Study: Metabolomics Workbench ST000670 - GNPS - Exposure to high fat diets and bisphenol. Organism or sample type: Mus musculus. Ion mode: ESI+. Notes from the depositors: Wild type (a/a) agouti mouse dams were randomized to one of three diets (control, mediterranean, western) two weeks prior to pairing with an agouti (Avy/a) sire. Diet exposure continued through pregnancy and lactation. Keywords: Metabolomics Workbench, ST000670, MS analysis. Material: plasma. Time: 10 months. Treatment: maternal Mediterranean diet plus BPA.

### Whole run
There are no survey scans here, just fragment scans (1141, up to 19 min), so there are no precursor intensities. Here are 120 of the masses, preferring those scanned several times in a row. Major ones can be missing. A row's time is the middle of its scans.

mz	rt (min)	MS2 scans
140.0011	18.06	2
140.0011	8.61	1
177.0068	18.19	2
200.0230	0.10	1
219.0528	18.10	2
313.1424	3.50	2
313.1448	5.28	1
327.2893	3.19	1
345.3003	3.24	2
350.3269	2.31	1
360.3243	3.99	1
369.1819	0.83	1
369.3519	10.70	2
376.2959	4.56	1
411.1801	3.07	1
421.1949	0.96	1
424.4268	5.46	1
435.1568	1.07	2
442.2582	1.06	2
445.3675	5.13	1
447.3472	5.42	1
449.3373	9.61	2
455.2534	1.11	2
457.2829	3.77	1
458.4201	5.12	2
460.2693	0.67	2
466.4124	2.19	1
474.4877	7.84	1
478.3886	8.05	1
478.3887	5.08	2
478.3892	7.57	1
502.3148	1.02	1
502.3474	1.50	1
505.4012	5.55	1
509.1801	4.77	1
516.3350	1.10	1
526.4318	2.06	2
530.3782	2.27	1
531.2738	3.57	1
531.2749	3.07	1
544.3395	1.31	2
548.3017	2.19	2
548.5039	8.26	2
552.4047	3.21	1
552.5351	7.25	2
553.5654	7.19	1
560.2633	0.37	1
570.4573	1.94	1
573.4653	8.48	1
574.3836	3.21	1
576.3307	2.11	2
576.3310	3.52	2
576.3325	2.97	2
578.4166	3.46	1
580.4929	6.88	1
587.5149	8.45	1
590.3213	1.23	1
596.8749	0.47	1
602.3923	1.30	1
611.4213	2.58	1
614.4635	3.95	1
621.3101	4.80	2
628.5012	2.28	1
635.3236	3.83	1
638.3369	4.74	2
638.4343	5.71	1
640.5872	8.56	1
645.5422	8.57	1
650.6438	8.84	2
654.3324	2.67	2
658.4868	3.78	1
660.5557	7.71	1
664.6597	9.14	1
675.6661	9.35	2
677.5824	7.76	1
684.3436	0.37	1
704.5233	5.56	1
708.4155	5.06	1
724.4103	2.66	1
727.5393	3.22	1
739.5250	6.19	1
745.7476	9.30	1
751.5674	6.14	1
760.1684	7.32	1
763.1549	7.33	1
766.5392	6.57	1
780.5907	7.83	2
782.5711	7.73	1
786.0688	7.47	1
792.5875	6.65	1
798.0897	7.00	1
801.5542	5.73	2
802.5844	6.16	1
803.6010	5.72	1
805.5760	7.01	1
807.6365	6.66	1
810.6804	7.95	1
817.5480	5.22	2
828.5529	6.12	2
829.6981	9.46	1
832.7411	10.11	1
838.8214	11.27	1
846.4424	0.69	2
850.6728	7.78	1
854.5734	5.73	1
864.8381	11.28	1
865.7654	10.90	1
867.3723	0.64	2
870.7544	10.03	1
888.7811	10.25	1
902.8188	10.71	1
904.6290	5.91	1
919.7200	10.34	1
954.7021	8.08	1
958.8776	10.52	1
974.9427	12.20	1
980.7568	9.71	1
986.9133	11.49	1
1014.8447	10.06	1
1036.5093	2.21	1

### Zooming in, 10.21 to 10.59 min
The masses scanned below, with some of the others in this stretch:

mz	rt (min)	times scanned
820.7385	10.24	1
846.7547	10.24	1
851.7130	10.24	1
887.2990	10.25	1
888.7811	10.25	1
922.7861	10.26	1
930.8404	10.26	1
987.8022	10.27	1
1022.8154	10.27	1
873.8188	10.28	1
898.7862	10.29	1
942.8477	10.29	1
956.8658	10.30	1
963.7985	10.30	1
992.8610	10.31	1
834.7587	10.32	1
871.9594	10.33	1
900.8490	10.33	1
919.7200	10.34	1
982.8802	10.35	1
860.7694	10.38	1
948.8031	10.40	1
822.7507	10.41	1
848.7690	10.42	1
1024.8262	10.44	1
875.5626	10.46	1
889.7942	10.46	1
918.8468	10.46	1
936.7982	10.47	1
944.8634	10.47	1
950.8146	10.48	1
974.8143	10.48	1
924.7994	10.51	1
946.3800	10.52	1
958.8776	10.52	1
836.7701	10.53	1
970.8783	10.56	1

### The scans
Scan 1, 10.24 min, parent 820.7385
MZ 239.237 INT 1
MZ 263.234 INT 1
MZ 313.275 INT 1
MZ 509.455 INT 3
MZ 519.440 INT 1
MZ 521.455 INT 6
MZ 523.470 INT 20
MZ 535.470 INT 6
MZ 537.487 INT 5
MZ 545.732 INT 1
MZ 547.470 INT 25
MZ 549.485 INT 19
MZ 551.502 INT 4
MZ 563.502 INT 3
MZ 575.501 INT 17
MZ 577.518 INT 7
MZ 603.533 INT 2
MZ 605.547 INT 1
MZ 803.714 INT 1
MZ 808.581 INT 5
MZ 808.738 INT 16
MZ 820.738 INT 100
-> Ion formula C51H98NO6+; adduct and structure open. (p = 1.00)

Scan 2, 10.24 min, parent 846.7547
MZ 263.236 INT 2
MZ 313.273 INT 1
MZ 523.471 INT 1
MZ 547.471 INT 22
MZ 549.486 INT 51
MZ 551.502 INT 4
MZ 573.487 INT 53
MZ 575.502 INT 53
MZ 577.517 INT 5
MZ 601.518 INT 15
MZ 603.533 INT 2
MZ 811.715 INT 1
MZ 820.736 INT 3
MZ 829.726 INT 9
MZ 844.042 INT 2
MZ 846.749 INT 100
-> [M+NH4]+ of TG 50:3, C53H96O6 (rule-based lipid annotation).

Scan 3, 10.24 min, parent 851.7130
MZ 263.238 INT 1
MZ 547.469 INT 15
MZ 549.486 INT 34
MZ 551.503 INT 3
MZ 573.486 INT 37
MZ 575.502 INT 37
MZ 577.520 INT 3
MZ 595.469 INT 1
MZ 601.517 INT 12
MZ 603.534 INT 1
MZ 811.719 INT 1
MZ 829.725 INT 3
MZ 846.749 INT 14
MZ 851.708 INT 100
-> Comes out with scan 2, and the two masses fit one molecule, C53H96O6, as [M+NH4]+ there and [M+Na]+ here. The ion is then C53H96NaO6+.

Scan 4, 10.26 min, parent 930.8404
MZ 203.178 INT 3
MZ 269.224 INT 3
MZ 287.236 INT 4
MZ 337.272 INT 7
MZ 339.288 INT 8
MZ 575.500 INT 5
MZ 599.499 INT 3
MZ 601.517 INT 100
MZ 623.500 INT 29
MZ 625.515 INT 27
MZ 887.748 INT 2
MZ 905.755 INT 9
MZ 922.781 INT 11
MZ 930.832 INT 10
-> Assigned product ions: 601.517 C39H69O4+, 575.500 C37H67O4+, 339.288 C21H39O3+, 337.272 C21H37O3+. Tentative composition C59H112NO6+. (p = 0.69)

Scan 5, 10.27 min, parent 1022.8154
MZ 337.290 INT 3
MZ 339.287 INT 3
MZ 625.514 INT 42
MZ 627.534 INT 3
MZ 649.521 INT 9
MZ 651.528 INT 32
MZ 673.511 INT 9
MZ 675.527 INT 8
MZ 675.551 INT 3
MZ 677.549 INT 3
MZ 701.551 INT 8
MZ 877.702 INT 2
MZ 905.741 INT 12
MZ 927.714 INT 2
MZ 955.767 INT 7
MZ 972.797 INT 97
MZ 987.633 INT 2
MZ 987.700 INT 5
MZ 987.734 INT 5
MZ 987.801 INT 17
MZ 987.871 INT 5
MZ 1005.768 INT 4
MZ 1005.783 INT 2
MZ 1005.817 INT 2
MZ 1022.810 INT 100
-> Tentative composition C67H108NO6+. (p = 0.76)

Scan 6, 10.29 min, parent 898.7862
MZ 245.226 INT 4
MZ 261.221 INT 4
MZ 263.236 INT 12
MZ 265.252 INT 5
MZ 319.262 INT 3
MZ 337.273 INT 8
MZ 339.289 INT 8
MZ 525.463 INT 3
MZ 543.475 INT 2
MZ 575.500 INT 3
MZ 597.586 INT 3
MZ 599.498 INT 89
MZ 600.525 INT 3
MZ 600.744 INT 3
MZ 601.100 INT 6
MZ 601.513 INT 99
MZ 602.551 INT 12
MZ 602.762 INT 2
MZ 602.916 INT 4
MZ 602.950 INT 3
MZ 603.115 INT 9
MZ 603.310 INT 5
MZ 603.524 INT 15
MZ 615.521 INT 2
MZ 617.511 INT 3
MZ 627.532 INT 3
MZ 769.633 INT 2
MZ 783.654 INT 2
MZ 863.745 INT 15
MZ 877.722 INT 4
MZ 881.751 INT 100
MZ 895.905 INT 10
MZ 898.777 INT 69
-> Assigned ions: 863.745 C57H99O5+, 602.551 C39H72NO3+, 339.289 C21H39O3+, 337.273 C21H37O3+, 265.252 C18H33O+, 263.236 C18H31O+. Level 4: C57H104NO6+.

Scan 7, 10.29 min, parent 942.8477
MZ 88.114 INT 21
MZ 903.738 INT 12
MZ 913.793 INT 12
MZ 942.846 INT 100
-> Tentative composition C60H112NO6+. This scan alone may not settle the call.

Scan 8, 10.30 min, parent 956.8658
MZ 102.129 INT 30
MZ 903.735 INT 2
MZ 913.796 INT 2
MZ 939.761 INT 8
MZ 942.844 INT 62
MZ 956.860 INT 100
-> Tentative composition C61H114NO6+. This scan alone may not settle the call. (p = 0.84)

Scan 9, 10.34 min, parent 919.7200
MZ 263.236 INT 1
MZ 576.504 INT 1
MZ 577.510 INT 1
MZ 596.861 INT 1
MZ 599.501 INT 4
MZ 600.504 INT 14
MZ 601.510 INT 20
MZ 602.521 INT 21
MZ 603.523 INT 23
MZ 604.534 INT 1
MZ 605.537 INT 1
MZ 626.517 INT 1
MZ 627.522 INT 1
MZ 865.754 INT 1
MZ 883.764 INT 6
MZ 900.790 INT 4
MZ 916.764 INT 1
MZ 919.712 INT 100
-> Tentative composition C57H100KO6+.

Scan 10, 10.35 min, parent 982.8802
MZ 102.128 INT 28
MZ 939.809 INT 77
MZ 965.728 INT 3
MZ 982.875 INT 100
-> Tentative composition C63H116NO6+.

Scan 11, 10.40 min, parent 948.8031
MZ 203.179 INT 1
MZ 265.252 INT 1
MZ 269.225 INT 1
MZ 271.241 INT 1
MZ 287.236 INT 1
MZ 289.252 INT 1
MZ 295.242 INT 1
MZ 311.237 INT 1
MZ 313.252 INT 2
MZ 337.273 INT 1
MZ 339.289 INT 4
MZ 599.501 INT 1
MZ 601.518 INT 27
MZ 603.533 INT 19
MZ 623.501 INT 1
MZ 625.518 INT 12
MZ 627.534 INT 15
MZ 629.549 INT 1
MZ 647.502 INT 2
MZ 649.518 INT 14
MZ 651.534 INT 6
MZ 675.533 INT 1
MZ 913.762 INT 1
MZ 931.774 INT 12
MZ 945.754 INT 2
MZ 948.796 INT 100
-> Level 3: TG 58:8 | C61H102O6 | [M+NH4]+.

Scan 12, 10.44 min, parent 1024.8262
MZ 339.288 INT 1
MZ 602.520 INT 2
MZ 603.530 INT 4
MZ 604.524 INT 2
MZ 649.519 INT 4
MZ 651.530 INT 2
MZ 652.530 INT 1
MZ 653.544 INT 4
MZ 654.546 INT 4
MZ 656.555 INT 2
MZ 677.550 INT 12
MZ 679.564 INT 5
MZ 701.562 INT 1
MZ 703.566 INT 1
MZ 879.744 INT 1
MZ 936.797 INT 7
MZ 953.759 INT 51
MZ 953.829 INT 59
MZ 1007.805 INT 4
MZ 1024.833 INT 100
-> Tentative composition C67H110NO6+. This scan alone may not settle the call. (p = 0.70)

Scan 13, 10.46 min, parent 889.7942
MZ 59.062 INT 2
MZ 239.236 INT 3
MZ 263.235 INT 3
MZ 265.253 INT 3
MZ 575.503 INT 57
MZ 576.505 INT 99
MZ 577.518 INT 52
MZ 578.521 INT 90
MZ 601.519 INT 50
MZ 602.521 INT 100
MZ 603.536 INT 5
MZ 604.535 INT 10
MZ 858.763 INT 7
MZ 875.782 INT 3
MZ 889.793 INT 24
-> Tentative composition C55H105N2O6+. Another ion of the same compound would help confirm this. (p = 0.78)

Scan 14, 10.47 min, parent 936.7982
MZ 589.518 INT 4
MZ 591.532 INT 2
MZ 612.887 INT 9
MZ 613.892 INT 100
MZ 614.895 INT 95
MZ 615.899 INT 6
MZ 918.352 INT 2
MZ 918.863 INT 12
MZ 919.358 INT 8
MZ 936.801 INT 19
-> Tentative composition C60H106NO6+. This scan alone may not settle the call. Much of the strong signal is not assigned to this ion.

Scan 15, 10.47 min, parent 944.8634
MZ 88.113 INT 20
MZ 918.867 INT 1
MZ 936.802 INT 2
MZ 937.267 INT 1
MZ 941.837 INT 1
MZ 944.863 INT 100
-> Tentative composition C60H114NO6+. (p = 0.90)

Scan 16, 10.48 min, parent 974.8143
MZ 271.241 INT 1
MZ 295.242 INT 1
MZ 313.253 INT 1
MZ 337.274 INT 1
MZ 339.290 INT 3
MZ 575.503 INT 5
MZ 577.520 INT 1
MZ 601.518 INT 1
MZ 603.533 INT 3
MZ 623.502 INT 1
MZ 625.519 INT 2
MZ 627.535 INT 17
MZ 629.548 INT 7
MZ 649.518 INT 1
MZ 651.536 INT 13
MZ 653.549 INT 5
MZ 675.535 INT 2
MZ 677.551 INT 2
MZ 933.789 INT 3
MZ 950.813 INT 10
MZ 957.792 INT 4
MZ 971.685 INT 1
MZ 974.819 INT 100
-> Ion formula C63H108NO6+; adduct and structure open. (p = 0.92) Class: Glycerolipids.

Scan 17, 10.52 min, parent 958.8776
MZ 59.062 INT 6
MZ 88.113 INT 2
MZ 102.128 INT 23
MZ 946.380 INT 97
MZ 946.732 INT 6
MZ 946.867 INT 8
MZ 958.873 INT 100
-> Ion formula C61H116NO6+; adduct and structure open. This scan alone may not settle the call.

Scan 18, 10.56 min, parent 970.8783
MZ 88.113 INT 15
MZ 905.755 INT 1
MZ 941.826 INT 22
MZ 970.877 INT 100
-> Tentative composition C62H116NO6+.

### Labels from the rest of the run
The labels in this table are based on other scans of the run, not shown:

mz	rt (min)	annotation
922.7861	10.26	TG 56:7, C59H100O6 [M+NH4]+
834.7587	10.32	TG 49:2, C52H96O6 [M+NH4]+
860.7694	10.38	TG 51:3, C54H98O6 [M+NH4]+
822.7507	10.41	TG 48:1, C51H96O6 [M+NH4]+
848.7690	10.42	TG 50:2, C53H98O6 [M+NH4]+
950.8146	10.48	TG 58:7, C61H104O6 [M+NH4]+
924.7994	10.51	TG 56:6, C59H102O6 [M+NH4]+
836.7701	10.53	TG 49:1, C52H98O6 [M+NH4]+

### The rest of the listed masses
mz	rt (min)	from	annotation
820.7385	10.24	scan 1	C51H98NO6+
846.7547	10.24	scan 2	TG 50:3, C53H96O6 [M+NH4]+
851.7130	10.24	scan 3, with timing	probably [M+Na]+ of the molecule that gives 846.7547 (TG 50:3)
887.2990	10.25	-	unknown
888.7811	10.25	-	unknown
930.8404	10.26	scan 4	tentatively C59H112NO6+
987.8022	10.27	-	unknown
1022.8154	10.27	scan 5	tentatively C67H108NO6+
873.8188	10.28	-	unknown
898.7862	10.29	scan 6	C57H104NO6+
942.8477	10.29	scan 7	tentatively C60H112NO6+
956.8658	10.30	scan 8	tentatively C61H114NO6+
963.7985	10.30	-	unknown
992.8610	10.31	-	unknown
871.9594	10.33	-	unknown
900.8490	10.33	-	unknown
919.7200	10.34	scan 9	tentatively C57H100KO6+
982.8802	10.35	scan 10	tentatively C63H116NO6+
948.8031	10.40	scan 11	TG 58:8, C61H102O6 [M+NH4]+
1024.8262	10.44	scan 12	tentatively C67H110NO6+
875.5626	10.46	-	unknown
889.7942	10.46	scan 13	tentatively C55H105N2O6+
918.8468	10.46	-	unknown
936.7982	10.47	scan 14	tentatively C60H106NO6+ (the spectrum may be mixed)
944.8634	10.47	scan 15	tentatively C60H114NO6+
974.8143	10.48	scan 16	C63H108NO6+
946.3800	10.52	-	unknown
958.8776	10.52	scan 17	probably C61H116NO6+
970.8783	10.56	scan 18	tentatively C62H116NO6+

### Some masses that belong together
- At 10.24 min, 2 masses probably come from one molecule, TG 50:3 (C53H96O6): 846.7547 [M+NH4]+ and 851.7130 [M+Na]+.